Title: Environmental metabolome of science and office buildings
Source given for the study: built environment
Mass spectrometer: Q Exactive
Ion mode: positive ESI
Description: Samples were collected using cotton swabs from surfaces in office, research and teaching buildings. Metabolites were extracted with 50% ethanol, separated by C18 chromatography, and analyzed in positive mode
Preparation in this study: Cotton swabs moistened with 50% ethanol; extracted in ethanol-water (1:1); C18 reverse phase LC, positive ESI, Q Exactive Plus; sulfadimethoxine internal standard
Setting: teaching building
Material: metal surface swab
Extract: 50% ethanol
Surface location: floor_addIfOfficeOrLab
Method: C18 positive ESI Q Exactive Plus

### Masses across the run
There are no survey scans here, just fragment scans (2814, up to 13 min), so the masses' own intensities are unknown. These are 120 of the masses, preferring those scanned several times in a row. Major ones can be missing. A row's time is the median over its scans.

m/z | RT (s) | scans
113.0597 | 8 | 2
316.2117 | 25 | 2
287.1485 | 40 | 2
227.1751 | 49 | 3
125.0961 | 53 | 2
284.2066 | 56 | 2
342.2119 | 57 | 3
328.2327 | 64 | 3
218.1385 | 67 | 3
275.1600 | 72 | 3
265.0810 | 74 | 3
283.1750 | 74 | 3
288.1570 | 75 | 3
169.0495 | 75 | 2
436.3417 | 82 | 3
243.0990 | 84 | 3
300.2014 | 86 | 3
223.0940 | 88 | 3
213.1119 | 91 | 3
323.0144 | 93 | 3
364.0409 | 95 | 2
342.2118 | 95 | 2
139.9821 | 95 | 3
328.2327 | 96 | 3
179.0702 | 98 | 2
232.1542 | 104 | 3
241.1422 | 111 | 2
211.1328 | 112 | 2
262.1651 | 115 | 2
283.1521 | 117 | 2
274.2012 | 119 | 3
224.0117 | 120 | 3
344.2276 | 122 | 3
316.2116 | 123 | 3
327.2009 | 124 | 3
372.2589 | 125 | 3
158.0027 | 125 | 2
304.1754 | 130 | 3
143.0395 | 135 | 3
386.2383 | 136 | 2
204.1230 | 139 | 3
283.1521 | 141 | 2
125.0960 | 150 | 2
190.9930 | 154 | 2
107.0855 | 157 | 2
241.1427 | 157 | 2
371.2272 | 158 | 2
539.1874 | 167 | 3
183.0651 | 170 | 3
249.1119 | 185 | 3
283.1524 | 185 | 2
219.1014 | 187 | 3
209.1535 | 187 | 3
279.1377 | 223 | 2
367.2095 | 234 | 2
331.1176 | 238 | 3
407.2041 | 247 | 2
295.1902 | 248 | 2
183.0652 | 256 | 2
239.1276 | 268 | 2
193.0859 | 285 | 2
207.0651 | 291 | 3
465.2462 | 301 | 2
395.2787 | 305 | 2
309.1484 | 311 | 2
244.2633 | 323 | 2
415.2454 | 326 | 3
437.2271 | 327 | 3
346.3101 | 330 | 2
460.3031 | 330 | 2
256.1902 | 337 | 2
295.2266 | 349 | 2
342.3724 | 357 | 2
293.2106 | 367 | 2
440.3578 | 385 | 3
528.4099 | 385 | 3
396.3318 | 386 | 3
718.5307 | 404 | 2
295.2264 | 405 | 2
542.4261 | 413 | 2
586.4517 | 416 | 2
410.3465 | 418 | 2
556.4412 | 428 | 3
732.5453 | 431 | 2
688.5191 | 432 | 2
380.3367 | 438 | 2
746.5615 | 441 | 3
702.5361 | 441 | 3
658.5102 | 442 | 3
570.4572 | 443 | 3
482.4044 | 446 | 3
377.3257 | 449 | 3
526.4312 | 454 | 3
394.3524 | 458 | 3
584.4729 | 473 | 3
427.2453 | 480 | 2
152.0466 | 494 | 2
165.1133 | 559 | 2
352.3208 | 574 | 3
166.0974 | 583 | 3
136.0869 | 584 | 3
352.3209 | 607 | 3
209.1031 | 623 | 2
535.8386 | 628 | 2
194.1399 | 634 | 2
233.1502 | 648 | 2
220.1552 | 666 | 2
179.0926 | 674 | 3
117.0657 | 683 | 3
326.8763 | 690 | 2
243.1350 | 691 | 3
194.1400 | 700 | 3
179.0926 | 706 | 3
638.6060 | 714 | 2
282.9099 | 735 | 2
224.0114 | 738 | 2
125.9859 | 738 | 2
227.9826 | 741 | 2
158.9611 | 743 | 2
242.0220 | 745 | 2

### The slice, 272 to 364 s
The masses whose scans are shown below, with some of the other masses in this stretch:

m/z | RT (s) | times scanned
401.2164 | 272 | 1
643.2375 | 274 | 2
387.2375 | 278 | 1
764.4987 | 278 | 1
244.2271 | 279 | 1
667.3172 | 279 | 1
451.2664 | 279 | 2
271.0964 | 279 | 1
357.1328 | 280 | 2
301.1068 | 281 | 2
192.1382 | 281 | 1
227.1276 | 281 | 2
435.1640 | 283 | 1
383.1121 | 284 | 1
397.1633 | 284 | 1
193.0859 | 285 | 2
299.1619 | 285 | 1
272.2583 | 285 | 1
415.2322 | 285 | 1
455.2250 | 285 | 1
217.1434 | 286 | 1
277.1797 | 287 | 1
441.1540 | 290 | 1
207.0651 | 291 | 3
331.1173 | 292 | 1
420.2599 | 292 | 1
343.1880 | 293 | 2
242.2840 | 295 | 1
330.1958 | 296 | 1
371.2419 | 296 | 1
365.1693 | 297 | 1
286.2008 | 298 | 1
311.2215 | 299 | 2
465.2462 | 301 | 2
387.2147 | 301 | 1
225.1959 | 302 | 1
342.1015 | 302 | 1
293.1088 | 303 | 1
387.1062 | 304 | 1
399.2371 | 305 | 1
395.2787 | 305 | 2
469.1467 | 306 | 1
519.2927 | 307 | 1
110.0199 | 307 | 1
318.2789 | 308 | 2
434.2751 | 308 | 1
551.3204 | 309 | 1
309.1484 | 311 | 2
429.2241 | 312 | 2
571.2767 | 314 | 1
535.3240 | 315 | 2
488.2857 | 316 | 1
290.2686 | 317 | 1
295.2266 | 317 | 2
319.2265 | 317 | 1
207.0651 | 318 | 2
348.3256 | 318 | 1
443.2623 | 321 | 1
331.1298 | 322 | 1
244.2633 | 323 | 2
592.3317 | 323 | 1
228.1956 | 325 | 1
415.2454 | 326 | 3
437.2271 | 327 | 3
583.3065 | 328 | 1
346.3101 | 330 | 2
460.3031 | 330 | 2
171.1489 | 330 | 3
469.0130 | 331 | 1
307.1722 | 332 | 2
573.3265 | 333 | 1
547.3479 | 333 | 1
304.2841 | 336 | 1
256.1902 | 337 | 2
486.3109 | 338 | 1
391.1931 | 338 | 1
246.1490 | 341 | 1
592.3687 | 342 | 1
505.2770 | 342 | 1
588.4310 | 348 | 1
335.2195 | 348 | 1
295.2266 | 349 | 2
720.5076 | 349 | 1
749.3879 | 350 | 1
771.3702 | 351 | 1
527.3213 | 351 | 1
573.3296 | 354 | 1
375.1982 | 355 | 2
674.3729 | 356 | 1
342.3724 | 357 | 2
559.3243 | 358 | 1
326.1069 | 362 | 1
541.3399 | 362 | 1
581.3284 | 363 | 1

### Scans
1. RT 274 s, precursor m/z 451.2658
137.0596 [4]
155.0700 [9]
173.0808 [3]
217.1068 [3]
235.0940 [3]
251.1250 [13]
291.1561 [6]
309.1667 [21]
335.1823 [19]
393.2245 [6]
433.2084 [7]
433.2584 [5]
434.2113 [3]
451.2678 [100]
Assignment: Ion formula probably C23H40NaO7+. This scan alone may not settle the call. (p = 0.69)

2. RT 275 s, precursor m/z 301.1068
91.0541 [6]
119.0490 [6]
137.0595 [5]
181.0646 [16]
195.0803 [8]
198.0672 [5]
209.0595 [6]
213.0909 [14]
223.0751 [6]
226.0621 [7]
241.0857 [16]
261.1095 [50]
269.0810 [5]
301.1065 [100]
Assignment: Neutral losses: CH4O to 269.0810, C2H4O2 to 241.0857. The ion is C17H17O5+. (p = 0.95)

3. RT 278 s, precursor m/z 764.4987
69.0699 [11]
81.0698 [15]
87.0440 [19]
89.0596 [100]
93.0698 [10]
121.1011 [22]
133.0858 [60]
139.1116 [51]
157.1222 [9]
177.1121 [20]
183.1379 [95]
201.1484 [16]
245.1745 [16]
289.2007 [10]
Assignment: Likely formula C35H70O16 ([M+NH4]+, ion C35H74NO16+). (p = 0.78)

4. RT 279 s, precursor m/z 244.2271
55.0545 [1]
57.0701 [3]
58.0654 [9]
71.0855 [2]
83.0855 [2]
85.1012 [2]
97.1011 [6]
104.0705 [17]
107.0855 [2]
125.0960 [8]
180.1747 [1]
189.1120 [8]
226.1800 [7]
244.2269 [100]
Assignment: Likely formula C14H29NO2 ([M+H]+, ion C14H30NO2+). (p = 0.77) Class: Carboxylic acids and derivatives.

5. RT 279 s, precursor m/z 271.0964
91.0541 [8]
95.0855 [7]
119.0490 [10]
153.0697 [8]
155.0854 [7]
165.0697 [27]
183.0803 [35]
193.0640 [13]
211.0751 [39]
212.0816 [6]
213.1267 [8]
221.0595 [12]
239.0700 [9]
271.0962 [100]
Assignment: Neutral losses: CH4O to 239.0700, C2H4O2 to 211.0751. Tentatively COc1cc(C=Cc2ccc(O)c(C=O)c2)ccc1O or a related isomer (C16H14O4, [M+H]+). (p = 0.51). Class: Stilbenes.
Candidates for C16H14O4 [M+H]+, with the chance of each: COc1cc(C=Cc2ccc(O)c(C=O)c2)ccc1O 0.12; COc1cc(C=Cc2ccc(O)cc2)cc(C=O)c1O (in silico) 0.05; none of these 0.83

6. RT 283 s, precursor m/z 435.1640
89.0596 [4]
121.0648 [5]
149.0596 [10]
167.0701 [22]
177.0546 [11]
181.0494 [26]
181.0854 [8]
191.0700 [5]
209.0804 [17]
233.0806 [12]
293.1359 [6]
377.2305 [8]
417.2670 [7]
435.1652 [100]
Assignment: Ion formula probably C22H27O9+. Another ion of the same compound would help confirm this. (p = 0.61)

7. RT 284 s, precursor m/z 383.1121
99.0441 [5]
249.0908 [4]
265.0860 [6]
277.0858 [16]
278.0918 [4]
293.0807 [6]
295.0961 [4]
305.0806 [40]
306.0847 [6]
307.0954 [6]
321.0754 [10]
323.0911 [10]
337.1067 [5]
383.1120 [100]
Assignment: The ion is C21H19O7+. (p = 1.00)

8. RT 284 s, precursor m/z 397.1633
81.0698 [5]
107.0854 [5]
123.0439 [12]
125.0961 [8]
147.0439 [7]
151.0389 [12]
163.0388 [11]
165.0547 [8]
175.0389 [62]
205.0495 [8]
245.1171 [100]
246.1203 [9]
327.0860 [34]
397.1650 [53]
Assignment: Ion formula probably C23H25O6+. (p = 0.68)

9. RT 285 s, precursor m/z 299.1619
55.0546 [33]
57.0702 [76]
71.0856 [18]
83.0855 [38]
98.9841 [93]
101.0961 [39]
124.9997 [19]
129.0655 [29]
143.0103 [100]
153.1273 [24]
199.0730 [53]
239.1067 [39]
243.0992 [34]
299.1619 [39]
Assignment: Neutral losses: C4H8 to 243.0992. [M+H]+ of C12H27O6P; probably Bis(2-butoxyethyl) hydrogen phosphate, CCCCOCCOP(=O)(O)OCCOCCCC or a near isomer. (p = 0.78). Class: Organic phosphoric acids and derivatives.
Candidates for C12H27O6P [M+H]+, with the chance of each: Bis(2-butoxyethyl) hydrogen phosphate, CCCCOCCOP(=O)(O)OCCOCCCC 0.42; none of these 0.58

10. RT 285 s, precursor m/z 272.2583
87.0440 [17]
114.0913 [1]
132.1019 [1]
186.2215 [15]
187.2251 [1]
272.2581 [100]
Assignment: [M]+ of C16H34NO2; probably 3-carboxypropyl-decyl-dimethylazanium, CCCCCCCCCC[N+](C)(C)CCCC(=O)O or a near isomer. (p = 0.76) Class: Fatty Acyls.

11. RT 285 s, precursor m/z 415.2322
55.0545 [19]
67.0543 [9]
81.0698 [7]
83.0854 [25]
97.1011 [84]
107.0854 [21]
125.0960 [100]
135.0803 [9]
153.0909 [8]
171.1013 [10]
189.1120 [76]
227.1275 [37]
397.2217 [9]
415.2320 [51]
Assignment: The ion is C21H35O8+. (p = 0.94)

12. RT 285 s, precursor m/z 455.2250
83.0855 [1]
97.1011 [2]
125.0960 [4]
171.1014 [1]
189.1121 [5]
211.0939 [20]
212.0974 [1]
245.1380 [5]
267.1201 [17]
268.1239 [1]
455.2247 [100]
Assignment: Ion formula probably C21H36NaO9+.

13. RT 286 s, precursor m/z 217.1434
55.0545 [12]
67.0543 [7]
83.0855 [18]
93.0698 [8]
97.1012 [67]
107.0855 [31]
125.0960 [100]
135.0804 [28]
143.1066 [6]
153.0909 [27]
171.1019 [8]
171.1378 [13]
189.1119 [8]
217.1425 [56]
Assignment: Neutral losses: CH2O2 to 171.1378. Tentatively azelaic acid monoethyl ester, CCOC(=O)CCCCCCCC(=O)O (C11H20O4, [M+H]+). (p = 0.54).
Candidates for C11H20O4 [M+H]+, with the chance of each: azelaic acid monoethyl ester, CCOC(=O)CCCCCCCC(=O)O 0.54; Undecanedioic acid, O=C(O)CCCCCCCCCC(=O)O 0.03; none of these 0.43

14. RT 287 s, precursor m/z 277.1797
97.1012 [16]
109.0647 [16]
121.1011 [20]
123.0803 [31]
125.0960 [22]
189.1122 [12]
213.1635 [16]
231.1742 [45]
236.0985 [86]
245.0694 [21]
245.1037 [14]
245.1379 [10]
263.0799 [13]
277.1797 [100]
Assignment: Neutral losses: CH2O2 to 231.1742, CH2O2 + H2O to 213.1635. The ion is C17H25O3+. (p = 1.00).
Candidates for C17H24O3 [M+H]+, with the chance of each: 13-Keto-8(14)-Podocarpen-18-oic acid, CC1(C(=O)O)CCCC2(C)C3CCC(=O)C=C3CCC12 0.44; none of these 0.56

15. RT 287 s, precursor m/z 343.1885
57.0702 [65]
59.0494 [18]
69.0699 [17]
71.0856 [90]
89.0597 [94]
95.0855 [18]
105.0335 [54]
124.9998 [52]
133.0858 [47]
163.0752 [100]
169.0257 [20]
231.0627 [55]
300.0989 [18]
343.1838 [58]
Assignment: Ion formula probably C14H32O7P+. (p = 0.68)

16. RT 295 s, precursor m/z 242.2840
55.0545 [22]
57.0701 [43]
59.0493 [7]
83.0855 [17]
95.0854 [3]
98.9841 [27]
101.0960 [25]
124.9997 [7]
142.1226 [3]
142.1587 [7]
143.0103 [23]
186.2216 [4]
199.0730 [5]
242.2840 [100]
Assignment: The ion is C16H36N+.

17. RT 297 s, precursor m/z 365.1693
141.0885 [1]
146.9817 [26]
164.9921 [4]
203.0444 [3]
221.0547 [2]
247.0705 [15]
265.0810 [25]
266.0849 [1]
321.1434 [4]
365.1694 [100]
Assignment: Likely bis(2-butoxyethyl) 2-hydroxyethyl phosphate, CCCCOCCOP(=O)(OCCO)OCCOCCCC (C14H31O7P, [M+Na]+). (p = 0.74). Class: Organic phosphoric acids and derivatives.
Candidates for C14H31O7P [M+Na]+, with the chance of each: bis(2-butoxyethyl) 2-hydroxyethyl phosphate, CCCCOCCOP(=O)(OCCO)OCCOCCCC 0.74; none of these 0.26

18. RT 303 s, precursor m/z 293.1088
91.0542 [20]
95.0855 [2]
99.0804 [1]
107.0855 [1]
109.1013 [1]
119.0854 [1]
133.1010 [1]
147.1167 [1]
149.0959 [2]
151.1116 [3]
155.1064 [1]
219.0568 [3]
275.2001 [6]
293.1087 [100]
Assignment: Ion formula probably C19H18OP+.

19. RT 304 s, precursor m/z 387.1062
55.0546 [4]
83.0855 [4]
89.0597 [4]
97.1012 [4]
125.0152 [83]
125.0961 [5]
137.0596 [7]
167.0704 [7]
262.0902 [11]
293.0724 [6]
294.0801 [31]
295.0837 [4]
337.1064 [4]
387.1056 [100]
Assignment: Ion formula probably C25H21ClP+.

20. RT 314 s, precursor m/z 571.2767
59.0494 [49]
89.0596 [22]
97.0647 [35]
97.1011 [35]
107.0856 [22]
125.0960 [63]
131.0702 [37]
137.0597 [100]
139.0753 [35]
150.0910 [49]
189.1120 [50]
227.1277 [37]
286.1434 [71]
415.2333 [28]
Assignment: Possibly a dimer of the ion at 286.1434. Fragments with one fitting formula: 150.0910 C9H12NO+, 137.0597 C8H9O2+, 131.0702 C6H11O3+, 125.0960 C8H13O+, 59.0494 C3H7O+. No formula scored well. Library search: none.

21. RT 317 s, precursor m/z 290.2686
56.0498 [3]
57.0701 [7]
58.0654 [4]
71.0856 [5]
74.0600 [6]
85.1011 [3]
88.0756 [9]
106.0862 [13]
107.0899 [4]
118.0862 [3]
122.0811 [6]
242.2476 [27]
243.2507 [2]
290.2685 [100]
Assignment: The ion is C16H36NO3+. (p = 0.94)

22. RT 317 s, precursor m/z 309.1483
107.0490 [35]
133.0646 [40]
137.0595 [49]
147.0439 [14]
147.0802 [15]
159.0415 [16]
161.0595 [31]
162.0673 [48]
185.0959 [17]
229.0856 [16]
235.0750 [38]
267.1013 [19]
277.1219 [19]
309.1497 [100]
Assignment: The ion is C20H21O3+. (p = 0.98)

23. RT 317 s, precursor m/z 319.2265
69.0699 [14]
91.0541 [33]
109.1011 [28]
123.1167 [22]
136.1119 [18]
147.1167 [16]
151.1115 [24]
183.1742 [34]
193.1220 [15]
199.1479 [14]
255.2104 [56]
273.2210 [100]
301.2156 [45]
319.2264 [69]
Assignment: Likely formula C20H30O3 ([M+H]+, ion C20H31O3+). (p = 0.79). Class: Prenol lipids.
Candidates, with the chance of each: Isosteviol, CC12CCC3C(CCC4C(C)(C(=O)O)CCCC34C)(CC1=O)C2 as [M+H]+ 0.12; Steviol, C=C1CC23CCC4C(C)(C(=O)O)CCCC4(C)C2CCC1(O)C3 as [M+H]+ 0.09; C=C1CCC2C(C)(C(=O)O)CCCC2(C)C1CCC(=CCO)CO as [M+H-H2O]+ 0.07; CC(C)C1=CC2(O)CCC3C(C)(C)CCCC34C(=O)OC24CC1 as [M+H]+ 0.05; none of these 0.67

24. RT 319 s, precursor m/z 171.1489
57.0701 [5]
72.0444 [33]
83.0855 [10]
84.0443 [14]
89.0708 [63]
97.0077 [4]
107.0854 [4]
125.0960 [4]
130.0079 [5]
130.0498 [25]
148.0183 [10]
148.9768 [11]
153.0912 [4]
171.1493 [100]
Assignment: Likely formula C9H18N2O ([M+H]+, ion C9H19N2O+). (p = 0.91).
Candidates for C9H18N2O [M+H]+, with the chance of each: 3-Cyclohexyl-1,1-dimethylurea, CN(C)C(=O)NC1CCCCC1 0.14; none of these 0.86

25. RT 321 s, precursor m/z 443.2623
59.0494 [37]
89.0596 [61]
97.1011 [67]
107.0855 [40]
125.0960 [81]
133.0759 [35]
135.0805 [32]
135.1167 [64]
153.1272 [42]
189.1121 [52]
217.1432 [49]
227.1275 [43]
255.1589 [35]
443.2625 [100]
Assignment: The ion is C23H39O8+. (p = 0.97)

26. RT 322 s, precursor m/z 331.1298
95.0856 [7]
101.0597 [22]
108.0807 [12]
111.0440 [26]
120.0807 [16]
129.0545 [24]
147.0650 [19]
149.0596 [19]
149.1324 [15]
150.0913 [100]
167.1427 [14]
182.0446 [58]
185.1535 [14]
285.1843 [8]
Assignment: Fragments with one fitting formula: 150.0913 C9H12NO+, 147.0650 C6H11O4+, 129.0545 C6H9O3+, 111.0440 C6H7O2+, 101.0597 C5H9O2+. Candidate ion formulas, none certain: C12H24N2NaO5S+, score 0.09. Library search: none.

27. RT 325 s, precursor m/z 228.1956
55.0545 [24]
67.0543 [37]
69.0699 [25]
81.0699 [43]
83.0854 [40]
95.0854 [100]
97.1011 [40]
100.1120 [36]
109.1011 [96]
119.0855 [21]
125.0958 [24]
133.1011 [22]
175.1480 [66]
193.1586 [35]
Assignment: The ion is C13H26NO2+. (p = 1.00) Class: Fatty Acyls.

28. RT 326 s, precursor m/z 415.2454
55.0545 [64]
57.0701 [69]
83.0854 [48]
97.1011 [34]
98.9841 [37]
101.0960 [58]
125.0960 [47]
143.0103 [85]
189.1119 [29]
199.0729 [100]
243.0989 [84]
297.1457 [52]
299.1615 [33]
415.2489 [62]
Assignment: Level 2: C18H39O8P | [M+H]+ | CCCCOCCOP(=O)(OCCOCCCC)OCCOCCC(C)O

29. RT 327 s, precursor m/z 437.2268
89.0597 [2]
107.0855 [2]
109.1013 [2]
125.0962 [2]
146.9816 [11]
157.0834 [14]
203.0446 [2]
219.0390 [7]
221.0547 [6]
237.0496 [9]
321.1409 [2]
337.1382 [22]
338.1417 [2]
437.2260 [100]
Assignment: Appears at about the same time as scan 28, and the two masses fit one molecule, C18H39O8P, as [M+H]+ there and [M+Na]+ here. So this ion is probably C18H39NaO8P+.
Candidates for C18H39O8P [M+Na]+, with the chance of each: bis(2-butoxyethyl) 2-(3-hydroxybutoxy)ethyl phosphate, CCCCOCCOP(=O)(OCCOCCCC)OCCOCCC(C)O 0.10; bis(2-butoxyethyl) 2-(4-hydroxybutoxy)ethyl phosphate, CCCCOCCOP(=O)(OCCOCCCC)OCCOCCCCO 0.09; none of these 0.81

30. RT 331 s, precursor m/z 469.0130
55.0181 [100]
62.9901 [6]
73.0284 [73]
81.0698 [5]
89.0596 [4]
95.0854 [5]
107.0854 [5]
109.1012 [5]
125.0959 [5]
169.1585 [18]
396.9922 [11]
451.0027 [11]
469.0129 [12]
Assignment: Neutral losses: H2O to 451.0027. Fragments with one fitting formula: 169.1585 C11H21O+, 107.0854 C8H11+, 95.0854 C7H11+, 73.0284 C3H5O2+, 55.0181 C3H3O+. No formula scored well. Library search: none.

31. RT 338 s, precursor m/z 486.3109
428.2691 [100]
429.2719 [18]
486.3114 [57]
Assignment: Candidate ion formulas, none certain: C31H40N3O2+, score 0.32. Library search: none.

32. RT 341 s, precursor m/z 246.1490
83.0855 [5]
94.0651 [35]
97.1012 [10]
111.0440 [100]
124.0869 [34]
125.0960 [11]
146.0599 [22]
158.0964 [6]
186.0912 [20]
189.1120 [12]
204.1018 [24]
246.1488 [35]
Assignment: Neutral losses: C3H6 to 204.1018. Likely formula C15H19NO2 ([M+H]+, ion C15H20NO2+). (p = 0.78)

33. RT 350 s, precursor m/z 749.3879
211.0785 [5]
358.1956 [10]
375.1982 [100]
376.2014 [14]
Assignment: Ion formula probably C44H61O6S2+. Another ion of the same compound would help confirm this. (p = 0.61)

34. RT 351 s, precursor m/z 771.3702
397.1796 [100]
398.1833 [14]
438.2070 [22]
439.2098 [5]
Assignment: Ion formula probably C44H60NaO6S2+. Another ion of the same compound would help confirm this. (p = 0.73)

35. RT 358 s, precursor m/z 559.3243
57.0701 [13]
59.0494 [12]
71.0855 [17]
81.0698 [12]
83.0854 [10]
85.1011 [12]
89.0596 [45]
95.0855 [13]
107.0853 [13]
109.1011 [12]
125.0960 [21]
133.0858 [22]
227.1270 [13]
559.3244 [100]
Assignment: Ion formula probably C30H48NaO8+. Another ion of the same compound would help confirm this. (p = 0.57)

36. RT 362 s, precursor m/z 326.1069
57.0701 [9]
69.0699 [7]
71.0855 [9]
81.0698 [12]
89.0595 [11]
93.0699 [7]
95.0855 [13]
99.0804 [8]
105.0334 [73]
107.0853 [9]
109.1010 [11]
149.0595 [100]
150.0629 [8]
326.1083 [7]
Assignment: Fragments with one fitting formula: 109.1010 C8H13+, 95.0855 C7H11+, 89.0595 C4H9O2+, 81.0698 C6H9+, 57.0701 C4H9+. Candidate ion formulas, none certain: C11H20NO10+, score 0.36; C17H22Cl2NO+, score 0.20. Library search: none.

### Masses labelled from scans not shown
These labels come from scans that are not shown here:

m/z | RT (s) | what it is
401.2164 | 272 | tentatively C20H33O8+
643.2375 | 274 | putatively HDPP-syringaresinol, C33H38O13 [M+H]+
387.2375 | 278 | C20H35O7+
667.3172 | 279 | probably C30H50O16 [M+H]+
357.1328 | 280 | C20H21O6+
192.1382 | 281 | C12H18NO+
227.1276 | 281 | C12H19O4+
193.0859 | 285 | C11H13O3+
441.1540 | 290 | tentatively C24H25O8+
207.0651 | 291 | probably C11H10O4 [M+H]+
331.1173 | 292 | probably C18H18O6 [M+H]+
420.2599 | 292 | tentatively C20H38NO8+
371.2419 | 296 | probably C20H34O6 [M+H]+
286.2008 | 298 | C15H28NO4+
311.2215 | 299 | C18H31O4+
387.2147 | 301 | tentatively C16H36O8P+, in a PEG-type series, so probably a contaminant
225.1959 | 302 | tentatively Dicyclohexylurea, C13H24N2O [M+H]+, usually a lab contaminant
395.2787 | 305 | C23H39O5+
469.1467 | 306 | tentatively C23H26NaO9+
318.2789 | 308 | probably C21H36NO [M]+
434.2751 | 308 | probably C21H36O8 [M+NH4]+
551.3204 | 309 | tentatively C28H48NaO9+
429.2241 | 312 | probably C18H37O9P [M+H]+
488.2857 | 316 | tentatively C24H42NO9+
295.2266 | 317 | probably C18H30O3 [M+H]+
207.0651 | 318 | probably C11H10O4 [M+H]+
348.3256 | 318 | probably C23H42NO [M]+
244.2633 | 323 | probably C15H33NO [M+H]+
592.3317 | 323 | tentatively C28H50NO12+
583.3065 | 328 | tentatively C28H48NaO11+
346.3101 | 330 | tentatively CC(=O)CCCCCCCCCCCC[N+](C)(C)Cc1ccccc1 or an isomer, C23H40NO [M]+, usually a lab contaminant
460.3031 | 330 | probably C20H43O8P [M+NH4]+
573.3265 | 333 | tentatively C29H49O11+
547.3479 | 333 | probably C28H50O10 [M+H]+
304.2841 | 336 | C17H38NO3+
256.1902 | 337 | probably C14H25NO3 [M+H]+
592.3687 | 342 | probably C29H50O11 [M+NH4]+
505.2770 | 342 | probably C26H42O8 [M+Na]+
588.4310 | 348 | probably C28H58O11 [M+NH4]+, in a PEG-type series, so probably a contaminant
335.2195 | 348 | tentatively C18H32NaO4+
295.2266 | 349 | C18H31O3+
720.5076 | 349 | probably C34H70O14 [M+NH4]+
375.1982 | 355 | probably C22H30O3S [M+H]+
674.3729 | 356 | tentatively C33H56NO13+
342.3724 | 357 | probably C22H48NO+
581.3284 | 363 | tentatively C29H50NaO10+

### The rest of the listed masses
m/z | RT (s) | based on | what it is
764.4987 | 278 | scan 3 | probably C35H70O16 [M+NH4]+
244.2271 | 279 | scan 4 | probably C14H29NO2 [M+H]+
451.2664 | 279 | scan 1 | tentatively C23H40NaO7+
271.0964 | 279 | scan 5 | tentatively COc1cc(C=Cc2ccc(O)c(C=O)c2)ccc1O or an isomer, C16H14O4 [M+H]+
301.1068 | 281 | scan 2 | C17H17O5+
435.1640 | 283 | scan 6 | tentatively C22H27O9+
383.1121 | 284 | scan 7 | C21H19O7+
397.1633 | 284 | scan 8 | tentatively C23H25O6+
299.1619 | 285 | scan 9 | likely Bis(2-butoxyethyl) hydrogen phosphate or an isomer, C12H27O6P [M+H]+, usually a lab contaminant
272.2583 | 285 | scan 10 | likely 3-carboxypropyl-decyl-dimethylazanium or an isomer, C16H34NO2 [M]+, usually a lab contaminant
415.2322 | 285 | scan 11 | C21H35O8+
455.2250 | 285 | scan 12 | tentatively C21H36NaO9+
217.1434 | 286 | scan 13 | tentatively azelaic acid monoethyl ester, C11H20O4 [M+H]+
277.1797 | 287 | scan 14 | C17H25O3+
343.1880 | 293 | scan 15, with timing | probably [M+H]+ of the molecule that gives 365.1693 (likely bis(2-butoxyethyl) 2-hydroxyethyl phosphate), usually a lab contaminant
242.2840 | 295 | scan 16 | probably C16H36N+
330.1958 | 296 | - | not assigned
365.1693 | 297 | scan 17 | likely bis(2-butoxyethyl) 2-hydroxyethyl phosphate, C14H31O7P [M+Na]+, usually a lab contaminant
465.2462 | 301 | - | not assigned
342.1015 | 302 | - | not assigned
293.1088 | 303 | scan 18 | tentatively C19H18OP+
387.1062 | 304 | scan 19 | tentatively C25H21ClP+
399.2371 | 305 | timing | probably [M+H-H2O]+ of the molecule that gives 434.2751 (C21H36O8)
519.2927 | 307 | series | probably a PEG-type polymer or detergent, one of a series 44.026 Da apart in neutral mass
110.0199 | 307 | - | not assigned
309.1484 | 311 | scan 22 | C20H21O3+
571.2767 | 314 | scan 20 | not assigned
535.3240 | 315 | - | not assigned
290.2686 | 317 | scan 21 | C16H36NO3+
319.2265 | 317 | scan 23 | probably C20H30O3 [M+H]+
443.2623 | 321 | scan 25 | C23H39O8+
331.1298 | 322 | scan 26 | not assigned
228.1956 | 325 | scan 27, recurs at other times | C13H26NO2+ (perhaps background, or a peak's tail)
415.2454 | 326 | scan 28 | putatively CCCCOCCOP(=O)(OCCOCCCC)OCCOCCC(C)O, C18H39O8P [M+H]+, usually a lab contaminant
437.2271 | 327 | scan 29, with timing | probably [M+Na]+ of the molecule that gives 415.2454 (putatively CCCCOCCOP(=O)(OCCOCCCC)OCCOCCC(C)O), usually a lab contaminant
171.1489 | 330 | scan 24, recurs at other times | probably C9H18N2O [M+H]+ (perhaps background, or a peak's tail)
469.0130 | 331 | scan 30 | not assigned
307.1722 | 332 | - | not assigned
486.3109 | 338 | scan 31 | not assigned
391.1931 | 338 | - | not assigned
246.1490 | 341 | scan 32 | probably C15H19NO2 [M+H]+
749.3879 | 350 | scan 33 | tentatively C44H61O6S2+
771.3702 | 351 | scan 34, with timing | probably [2M+Na]+ of the molecule that gives 375.1982 (C22H30O3S)
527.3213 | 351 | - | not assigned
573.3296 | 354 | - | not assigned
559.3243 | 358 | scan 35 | tentatively C30H48NaO8+
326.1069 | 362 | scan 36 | not assigned
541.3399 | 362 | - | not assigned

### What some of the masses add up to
- At 297 s, 2 masses probably come from one molecule, likely bis(2-butoxyethyl) 2-hydroxyethyl phosphate (C14H31O7P), usually a lab contaminant: 365.1693 [M+Na]+ and 343.1880 [M+H]+.
- At 308 s, 2 masses probably come from one molecule, C21H36O8: 434.2751 [M+NH4]+ and 399.2371 [M+H-H2O]+.
- At 326 s, 2 masses probably come from one molecule, putatively CCCCOCCOP(=O)(OCCOCCCC)OCCOCCC(C)O (C18H39O8P), usually a lab contaminant: 415.2454 [M+H]+ and 437.2271 [M+Na]+.
- At 355 s, 2 masses probably come from one molecule, C22H30O3S: 375.1982 [M+H]+ and 771.3702 [2M+Na]+.